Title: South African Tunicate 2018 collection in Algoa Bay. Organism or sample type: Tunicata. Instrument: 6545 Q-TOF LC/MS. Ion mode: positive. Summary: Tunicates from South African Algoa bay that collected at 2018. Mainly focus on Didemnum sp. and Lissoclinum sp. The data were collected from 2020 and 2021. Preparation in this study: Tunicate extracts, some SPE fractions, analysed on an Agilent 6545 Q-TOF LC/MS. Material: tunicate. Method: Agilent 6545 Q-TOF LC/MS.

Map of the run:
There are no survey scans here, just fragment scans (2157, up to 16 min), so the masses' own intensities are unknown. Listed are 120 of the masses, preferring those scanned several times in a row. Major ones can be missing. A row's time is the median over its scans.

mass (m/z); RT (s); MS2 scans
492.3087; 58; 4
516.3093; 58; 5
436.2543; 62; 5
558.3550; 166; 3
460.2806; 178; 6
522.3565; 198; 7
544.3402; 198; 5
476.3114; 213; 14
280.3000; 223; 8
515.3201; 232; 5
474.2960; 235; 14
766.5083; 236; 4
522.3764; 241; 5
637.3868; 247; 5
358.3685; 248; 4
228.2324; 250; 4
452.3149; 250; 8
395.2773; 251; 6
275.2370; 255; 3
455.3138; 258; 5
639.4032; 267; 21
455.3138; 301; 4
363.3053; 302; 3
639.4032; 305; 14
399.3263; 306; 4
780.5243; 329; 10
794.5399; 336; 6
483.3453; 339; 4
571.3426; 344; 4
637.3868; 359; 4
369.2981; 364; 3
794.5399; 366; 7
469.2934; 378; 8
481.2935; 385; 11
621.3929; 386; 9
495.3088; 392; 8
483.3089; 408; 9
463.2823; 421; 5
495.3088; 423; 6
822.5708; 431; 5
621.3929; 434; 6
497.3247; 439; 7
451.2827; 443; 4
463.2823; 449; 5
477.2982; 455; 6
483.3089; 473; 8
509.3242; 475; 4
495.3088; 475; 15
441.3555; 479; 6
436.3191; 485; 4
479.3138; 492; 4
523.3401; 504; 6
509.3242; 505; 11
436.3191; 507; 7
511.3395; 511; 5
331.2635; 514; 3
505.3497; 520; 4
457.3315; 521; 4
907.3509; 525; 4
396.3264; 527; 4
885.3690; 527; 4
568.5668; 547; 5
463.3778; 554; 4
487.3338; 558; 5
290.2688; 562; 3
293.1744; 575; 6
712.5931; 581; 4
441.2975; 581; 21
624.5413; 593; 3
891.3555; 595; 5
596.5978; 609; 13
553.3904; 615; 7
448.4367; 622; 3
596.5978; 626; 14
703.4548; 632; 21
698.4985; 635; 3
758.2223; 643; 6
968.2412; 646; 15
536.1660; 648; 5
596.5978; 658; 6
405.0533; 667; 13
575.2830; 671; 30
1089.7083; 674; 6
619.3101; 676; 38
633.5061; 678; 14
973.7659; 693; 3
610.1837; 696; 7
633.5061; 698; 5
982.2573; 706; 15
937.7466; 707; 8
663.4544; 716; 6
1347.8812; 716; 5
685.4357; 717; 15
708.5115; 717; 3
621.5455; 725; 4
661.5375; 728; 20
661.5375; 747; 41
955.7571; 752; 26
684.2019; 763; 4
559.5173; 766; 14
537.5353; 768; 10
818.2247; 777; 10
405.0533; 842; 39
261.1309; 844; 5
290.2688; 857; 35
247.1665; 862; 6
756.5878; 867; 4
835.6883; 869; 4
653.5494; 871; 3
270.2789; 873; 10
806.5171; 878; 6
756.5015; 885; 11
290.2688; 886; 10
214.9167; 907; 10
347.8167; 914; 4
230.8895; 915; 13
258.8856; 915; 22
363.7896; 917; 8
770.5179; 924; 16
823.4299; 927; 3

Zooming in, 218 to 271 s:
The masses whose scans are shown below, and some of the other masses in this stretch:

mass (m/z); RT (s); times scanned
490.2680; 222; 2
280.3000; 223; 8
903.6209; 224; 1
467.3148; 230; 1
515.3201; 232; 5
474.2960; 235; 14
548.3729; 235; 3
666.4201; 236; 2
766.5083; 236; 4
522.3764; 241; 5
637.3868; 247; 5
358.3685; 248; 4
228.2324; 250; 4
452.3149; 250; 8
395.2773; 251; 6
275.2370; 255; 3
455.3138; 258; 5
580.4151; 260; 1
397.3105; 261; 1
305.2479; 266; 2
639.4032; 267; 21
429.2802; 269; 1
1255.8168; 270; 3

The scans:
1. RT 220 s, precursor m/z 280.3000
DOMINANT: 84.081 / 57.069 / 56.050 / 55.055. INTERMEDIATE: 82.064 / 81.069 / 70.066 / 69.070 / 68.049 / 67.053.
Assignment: Likely formula C19H37N ([M+H]+, ion C19H38N+).
Fragment ions:
  55.055 = C4H7+
  56.050 = C3H6N+
  57.069 = C4H9+
  68.049 = C4H6N+
  69.070 = C5H9+
  81.069 = C6H9+
  82.064 = C5H8N+
  84.081 = C5H10N+

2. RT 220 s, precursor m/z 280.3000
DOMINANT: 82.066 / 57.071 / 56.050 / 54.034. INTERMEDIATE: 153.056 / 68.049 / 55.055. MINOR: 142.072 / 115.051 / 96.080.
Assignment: Ion formula probably C19H38N+.
Fragment ions:
  54.034 = C3H4N+
  55.055 = C4H7+
  56.050 = C3H6N+
  57.071 = C4H9+
  68.049 = C4H6N+
  82.066 = C5H8N+
  96.080 = C6H10N+
Possible structures for C19H37N [M+H]+ (probability):
  2-hexenyl-5-nonyl-pyrrolidine, CCCCC=CC1CCC(CCCCCCCCC)N1 0.12
  2-hex-5-enyl-5-nonylpyrrolidine, C=CCCCCC1CCC(CCCCCCCCC)N1 0.06
  other 0.82

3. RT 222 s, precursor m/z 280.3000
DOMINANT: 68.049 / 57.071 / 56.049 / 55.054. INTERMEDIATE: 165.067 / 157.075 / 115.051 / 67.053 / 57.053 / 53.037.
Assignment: The ion is C19H38N+.
Fragment ions:
  55.054 = C4H7+
  56.049 = C3H6N+
  57.071 = C4H9+
  67.053 = C5H7+
  68.049 = C4H6N+

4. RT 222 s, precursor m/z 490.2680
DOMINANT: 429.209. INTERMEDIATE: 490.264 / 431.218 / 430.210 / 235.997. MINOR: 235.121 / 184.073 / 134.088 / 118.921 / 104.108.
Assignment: Unassigned.

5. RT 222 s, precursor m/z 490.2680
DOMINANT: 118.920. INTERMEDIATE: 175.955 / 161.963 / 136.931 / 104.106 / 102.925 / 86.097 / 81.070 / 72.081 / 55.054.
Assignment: Small ions: 104.106 C5H14NO+, 86.097 C5H12N+, 81.070 C6H9+, 72.081 C4H10N+, 55.054 C4H7+. Possible markers: 104.106 (choline).

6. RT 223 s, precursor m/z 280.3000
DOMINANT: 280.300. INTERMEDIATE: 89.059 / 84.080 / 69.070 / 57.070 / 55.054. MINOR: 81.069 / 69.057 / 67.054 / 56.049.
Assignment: Likely formula C19H37N ([M+H]+, ion C19H38N+).
Fragment ions:
  55.054 = C4H7+
  56.049 = C3H6N+
  57.070 = C4H9+
  67.054 = C5H7+
  69.070 = C5H9+
  81.069 = C6H9+
  84.080 = C5H10N+
  280.300 = C19H38N+ (precursor)
Possible structures for C19H37N [M+H]+ (probability):
  2-hex-5-enyl-5-nonylpyrrolidine, C=CCCCCC1CCC(CCCCCCCCC)N1 0.14
  2-methyl-6-[(4Z)-tridec-4-en-1-yl]piperidine, CCCCCCCCC=CCCCC1CCCC(C)N1 0.10
  3-nonyl-5-propyl-2,3,5,6,7,8-hexahydro-1H-pyrrolizine, CCCCCCCCCC1CCC2CCC(CCC)N12 0.07
  2-ethyl-5-tridec-12-enylpyrrolidine, C=CCCCCCCCCCCCC1CCC(CC)N1 0.04
  other 0.65

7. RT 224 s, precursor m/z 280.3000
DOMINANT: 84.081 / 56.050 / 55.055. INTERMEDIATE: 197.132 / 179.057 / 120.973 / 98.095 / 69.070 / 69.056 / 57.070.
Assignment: The ion is C19H38N+.
Fragment ions:
  55.055 = C4H7+
  56.050 = C3H6N+
  57.070 = C4H9+
  69.070 = C5H9+
  84.081 = C5H10N+

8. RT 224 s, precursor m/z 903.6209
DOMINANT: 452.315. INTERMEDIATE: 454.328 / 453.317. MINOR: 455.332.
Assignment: Probably LPE O-17:1, C22H46NO6P, as [2M+H]+. Another ion of the same compound would help confirm this.

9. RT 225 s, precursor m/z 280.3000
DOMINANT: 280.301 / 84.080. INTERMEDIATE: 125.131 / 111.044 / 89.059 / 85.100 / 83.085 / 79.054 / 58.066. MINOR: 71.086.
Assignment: Small ions: 85.100 C6H13+, 84.080 C5H10N+, 83.085 C6H11+, 79.054 C6H7+, 71.086 C5H11+, 58.066 C3H8N+. Possible markers: 84.080 (lysine or pipecolate immonium).

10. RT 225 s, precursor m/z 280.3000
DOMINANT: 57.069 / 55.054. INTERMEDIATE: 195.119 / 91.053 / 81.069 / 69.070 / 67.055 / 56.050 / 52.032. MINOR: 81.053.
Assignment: The ion is C19H38N+.
Fragment ions:
  55.054 = C4H7+
  56.050 = C3H6N+
  57.069 = C4H9+
  67.055 = C5H7+
  69.070 = C5H9+
  81.069 = C6H9+

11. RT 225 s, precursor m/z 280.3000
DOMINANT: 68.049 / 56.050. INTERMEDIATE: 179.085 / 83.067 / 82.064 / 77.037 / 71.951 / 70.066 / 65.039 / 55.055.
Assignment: The ion is C19H38N+.
Fragment ions:
  55.055 = C4H7+
  56.050 = C3H6N+
  65.039 = C5H5+
  68.049 = C4H6N+
  70.066 = C4H8N+

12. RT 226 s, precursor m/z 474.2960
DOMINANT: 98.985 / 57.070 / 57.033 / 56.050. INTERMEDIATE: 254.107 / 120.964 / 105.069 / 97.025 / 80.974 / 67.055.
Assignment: Ion formula probably C22H46NNaO6P+. Another ion of the same compound would help confirm this.
Fragment ions:
  56.050 = C3H6N+
  57.033 = C3H5O+
  57.070 = C4H9+
  67.055 = C5H7+
  80.974 = H2O3P+
  105.069 = C8H9+

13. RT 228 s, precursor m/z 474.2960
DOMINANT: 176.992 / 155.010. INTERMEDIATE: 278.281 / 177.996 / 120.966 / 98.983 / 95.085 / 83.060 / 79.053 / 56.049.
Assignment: Ion formula probably C22H46NNaO6P+. A better scan would help confirm this.
Fragment ions:
  56.049 = C3H6N+
  79.053 = C6H7+
  95.085 = C7H11+
  176.992 = C3H7NaO5P+
  278.281 = C17H37NNa+

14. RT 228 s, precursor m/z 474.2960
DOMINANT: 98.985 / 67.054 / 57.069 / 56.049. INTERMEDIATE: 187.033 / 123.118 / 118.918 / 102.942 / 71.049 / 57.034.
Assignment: Probably LPE O-17:1, C22H46NO6P, as [M+Na]+. Another ion of the same compound would help confirm this.
Fragment ions:
  56.049 = C3H6N+
  57.034 = C3H5O+
  57.069 = C4H9+
  67.054 = C5H7+
  71.049 = C4H7O+

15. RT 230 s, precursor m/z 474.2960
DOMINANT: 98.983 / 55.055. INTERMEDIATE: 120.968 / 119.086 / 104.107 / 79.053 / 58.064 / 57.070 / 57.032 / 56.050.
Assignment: Probably LPE O-17:1, C22H46NO6P, as [M+Na]+. Another ion of the same compound would help confirm this.
Fragment ions:
  55.055 = C4H7+
  56.050 = C3H6N+
  57.032 = C3H5O+
  57.070 = C4H9+
  58.064 = C3H8N+
  79.053 = C6H7+
  104.107 = C5H14NO+
  119.086 = C9H11+
  120.968 = C2H2O4P+

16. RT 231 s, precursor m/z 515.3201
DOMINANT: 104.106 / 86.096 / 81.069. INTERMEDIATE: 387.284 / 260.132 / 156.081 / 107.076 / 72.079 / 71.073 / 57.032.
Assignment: Small ions: 156.081 C11H10N+, 86.096 C5H12N+, 81.069 C6H9+, 57.032 C3H5O+. Possible markers: 86.096 (leucine or isoleucine immonium).

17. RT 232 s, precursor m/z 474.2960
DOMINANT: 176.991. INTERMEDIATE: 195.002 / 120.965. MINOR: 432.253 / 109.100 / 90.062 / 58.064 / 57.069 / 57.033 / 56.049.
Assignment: Ion formula probably C22H46NNaO6P+. A better scan would help confirm this.
Fragment ions:
  56.049 = C3H6N+
  57.033 = C3H5O+
  57.069 = C4H9+
  58.064 = C3H8N+
  109.100 = C8H13+
  176.991 = C3H7NaO5P+
  195.002 = C3H9NaO6P+

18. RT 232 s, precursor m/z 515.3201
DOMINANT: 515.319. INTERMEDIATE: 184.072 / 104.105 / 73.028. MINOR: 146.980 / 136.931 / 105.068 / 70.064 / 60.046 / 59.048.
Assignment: Ion formula probably C24H49N2NaO6P+. Another ion of the same compound would help confirm this.
Fragment ions:
  59.048 = C3H7O+
  70.064 = C4H8N+
  73.028 = C3H5O2+
  515.319 = C24H49N2NaO6P+ (precursor)

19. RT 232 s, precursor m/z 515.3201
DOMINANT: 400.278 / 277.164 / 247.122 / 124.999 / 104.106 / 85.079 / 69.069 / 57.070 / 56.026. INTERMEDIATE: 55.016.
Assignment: Ion formula probably C24H49N2NaO6P+. Another ion of the same compound would help confirm this.
Fragment ions:
  55.016 = CH4NaO+
  57.070 = C4H9+
  69.069 = C5H9+
  104.106 = C5H14NO+

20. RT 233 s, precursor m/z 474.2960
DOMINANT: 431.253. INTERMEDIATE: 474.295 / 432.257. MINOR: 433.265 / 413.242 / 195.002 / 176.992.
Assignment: A weak lead: LPE O-17:1, C22H46NO6P, [M+Na]+.
Fragment ions:
  176.992 = C3H7NaO5P+
  195.002 = C3H9NaO6P+
  413.242 = C20H39NaO5P+ loss of C2H7NO
  431.253 = C20H41NaO6P+ loss of C2H5N
  474.295 = C22H46NNaO6P+ (precursor)

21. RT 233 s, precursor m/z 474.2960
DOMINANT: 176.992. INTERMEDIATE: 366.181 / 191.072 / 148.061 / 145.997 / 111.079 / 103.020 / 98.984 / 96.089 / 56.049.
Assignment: A weak lead: LPE O-17:1, C22H46NO6P, [M+Na]+. A better scan would help confirm this.
Fragment ions:
  56.049 = C3H6N+
  111.079 = C5H12NaO+
  145.997 = C2H6NNaO3P+
  176.992 = C3H7NaO5P+

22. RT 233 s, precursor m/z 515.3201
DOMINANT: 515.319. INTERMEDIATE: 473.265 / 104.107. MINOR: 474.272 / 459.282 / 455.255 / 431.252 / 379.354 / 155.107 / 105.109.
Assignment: Small ions: 104.107 C5H14NO+. Possible markers: 104.107 (choline).

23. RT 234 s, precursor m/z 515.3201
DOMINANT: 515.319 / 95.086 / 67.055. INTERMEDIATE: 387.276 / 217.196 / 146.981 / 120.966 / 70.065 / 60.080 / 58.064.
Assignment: Ion formula probably C24H49N2NaO6P+. Another ion of the same compound would help confirm this.
Fragment ions:
  58.064 = C3H8N+
  60.080 = C3H10N+
  70.065 = C4H8N+
  95.086 = C7H11+
  146.981 = C2H5NaO4P+
  515.319 = C24H49N2NaO6P+ (precursor)

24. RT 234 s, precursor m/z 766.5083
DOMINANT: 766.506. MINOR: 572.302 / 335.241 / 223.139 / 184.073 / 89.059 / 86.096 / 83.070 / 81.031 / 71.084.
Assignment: Small ions: 89.059 C4H9O2+, 86.096 C5H12N+. Possible markers: 89.059 (polyethylene glycol unit).

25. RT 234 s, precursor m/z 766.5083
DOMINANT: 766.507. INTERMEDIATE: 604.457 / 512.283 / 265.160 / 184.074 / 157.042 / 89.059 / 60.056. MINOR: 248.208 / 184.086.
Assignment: Small ions: 89.059 C4H9O2+. Possible markers: 89.059 (polyethylene glycol unit).

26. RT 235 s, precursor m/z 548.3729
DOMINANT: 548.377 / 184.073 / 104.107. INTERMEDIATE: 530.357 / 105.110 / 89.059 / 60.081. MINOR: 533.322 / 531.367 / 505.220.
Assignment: LPC 20:2, C28H54NO7P, [M+H]+; lysophosphatidylcholine by its class-specific fragments. Double-bond position and branching are not determined.
Fragment ions:
  60.081 = C3H10N+
  104.107 = C5H14NO+
  184.073 = C5H15NO4P+
  530.357 = C28H53NO6P+ loss of H2O

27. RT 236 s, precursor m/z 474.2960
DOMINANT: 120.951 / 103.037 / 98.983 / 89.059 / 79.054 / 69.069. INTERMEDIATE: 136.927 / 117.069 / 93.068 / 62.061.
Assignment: The ion is C22H46NNaO6P+. A better scan would help confirm this.
Fragment ions:
  62.061 = C2H8NO+
  69.069 = C5H9+
  79.054 = C6H7+
  117.069 = C9H9+

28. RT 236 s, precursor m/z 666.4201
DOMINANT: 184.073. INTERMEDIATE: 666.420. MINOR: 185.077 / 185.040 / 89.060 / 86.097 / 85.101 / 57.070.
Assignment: Small ions: 89.060 C4H9O2+, 86.097 C5H12N+, 57.070 C4H9+.

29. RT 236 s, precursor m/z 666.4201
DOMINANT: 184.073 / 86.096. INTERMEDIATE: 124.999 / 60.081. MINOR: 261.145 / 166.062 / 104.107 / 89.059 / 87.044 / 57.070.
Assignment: Small ions: 104.107 C5H14NO+, 89.059 C4H9O2+, 87.044 C4H7O2+, 86.096 C5H12N+, 60.081 C3H10N+, 57.070 C4H9+.

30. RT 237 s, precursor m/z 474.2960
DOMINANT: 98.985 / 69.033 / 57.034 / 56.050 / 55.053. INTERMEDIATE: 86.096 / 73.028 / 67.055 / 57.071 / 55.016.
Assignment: The ion is C22H46NNaO6P+. A better scan would help confirm this.
Fragment ions:
  55.016 = CH4NaO+
  56.050 = C3H6N+
  57.034 = C3H5O+
  67.055 = C5H7+
  69.033 = C4H5O+
  73.028 = C3H5O2+
  86.096 = C5H12N+

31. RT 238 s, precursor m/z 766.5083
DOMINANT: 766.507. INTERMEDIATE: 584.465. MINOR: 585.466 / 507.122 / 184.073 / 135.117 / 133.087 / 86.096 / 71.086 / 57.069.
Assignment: Small ions: 86.096 C5H12N+, 71.086 C5H11+, 57.069 C4H9+.

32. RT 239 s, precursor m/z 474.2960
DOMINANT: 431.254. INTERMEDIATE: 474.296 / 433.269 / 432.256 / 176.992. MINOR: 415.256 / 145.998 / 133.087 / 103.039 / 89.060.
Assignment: The ion is C22H46NNaO6P+.
Fragment ions:
  103.039 = C4H7O3+
  145.998 = C2H6NNaO3P+
  176.992 = C3H7NaO5P+
  415.256 = C20H41NaO5P+ loss of C2H5NO
  431.254 = C20H41NaO6P+ loss of C2H5N
  474.296 = C22H46NNaO6P+ (precursor)

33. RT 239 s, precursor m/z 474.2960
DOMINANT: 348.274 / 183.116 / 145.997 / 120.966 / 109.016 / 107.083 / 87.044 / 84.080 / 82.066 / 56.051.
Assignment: Ion formula probably C26H40N3O5+.

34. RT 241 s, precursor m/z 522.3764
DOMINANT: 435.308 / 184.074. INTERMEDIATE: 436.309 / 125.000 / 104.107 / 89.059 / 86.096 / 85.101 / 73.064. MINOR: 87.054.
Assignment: Small ions: 104.107 C5H14NO+, 89.059 C4H9O2+, 86.096 C5H12N+, 85.101 C6H13+. Possible markers: 104.107 (choline), 89.059 (polyethylene glycol unit).

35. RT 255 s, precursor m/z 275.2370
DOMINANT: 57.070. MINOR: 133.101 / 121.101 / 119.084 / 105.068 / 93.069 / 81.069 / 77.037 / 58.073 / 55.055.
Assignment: The ion is C19H31O+.
Fragment ions:
  55.055 = C4H7+
  57.070 = C4H9+
  81.069 = C6H9+
  93.069 = C7H9+
  121.101 = C9H13+
  133.101 = C10H13+

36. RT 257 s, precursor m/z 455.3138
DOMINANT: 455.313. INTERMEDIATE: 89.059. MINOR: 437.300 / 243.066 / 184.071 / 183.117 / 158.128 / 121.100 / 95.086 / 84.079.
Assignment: Neutral losses: H2O to 437.300. Small ions: 158.128 C7H16N3O+, 121.100 C9H13+, 95.086 C7H11+, 89.059 C4H9O2+. Possible markers: 89.059 (polyethylene glycol unit).

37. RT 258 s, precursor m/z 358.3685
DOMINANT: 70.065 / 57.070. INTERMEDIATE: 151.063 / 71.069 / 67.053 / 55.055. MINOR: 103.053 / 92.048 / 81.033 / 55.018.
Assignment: The ion is C22H48NO2+.
Fragment ions:
  55.018 = C3H3O+
  55.055 = C4H7+
  57.070 = C4H9+

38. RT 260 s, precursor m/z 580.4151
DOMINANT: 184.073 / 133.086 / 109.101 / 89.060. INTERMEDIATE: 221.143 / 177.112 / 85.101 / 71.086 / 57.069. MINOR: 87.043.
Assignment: Small ions: 133.086 C6H13O3+, 109.101 C8H13+, 89.060 C4H9O2+, 87.043 C4H7O2+, 85.101 C6H13+, 71.086 C5H11+, 57.069 C4H9+. Possible markers: 133.086 (polyethylene glycol unit), 89.060 (polyethylene glycol unit).

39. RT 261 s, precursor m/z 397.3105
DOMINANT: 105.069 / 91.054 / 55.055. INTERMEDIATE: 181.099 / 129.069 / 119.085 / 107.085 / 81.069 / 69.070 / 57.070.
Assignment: Ion formula probably C27H41O2+.
Fragment ions:
  55.055 = C4H7+
  57.070 = C4H9+
  69.070 = C5H9+
  81.069 = C6H9+
  91.054 = C7H7+
  105.069 = C8H9+
  107.085 = C8H11+
  119.085 = C9H11+
  129.069 = C10H9+

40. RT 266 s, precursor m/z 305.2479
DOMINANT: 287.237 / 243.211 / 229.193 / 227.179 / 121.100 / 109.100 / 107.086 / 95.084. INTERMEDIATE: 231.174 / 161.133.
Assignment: The ion is C20H33O2+.
Fragment ions:
  107.086 = C8H11+
  109.100 = C8H13+
  121.100 = C9H13+
  161.133 = C12H17+
  227.179 = C17H23+
  231.174 = C16H23O+ loss of C4H10O
  243.211 = C18H27+ loss of C2H6O2
  287.237 = C20H31O+ loss of H2O

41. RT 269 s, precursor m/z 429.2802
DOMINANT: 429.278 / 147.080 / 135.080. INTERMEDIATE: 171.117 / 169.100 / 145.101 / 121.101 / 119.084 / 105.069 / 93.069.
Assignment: Candidate ion formulas, none certain: C30H37O2+, score 0.78. Assuming C30H37O2+: fragments: 171.117 C13H15+, 169.100 C13H13+, 147.080 C10H11O+, 145.101 C11H13+, 135.080 C9H11O+, 121.101 C9H13+, 119.084 C9H11+, 105.069 C8H9+, 93.069 C7H9+.

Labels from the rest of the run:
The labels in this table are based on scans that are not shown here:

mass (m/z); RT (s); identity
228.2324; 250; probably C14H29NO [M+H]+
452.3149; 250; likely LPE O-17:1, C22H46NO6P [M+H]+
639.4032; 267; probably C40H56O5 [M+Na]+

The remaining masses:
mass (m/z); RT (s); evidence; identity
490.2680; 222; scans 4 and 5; unknown
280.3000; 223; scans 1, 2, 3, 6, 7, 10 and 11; probably C19H37N [M+H]+
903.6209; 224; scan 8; likely LPE O-17:1, C22H46NO6P [2M+H]+
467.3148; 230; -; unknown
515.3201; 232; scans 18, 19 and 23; tentatively C24H49N2NaO6P+
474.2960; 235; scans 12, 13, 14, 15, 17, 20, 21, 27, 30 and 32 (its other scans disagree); likely LPE O-17:1, C22H46NO6P [M+Na]+
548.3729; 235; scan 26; LPC 20:2, C28H54NO7P [M+H]+
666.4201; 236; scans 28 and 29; unknown
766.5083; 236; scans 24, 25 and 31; unknown
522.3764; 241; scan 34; unknown
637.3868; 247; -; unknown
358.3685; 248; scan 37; C22H48NO2+
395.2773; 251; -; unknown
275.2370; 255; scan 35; C19H31O+
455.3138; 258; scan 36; unknown
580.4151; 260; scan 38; unknown
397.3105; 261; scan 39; tentatively C27H41O2+
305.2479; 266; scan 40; C20H33O2+
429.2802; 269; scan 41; unknown
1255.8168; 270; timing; probably [2M+Na]+ of the molecule that gives 639.4032 (C40H56O5)

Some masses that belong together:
- At 267 s, 2 masses probably come from one molecule, C40H56O5: 639.4032 [M+Na]+ and 1255.8168 [2M+Na]+.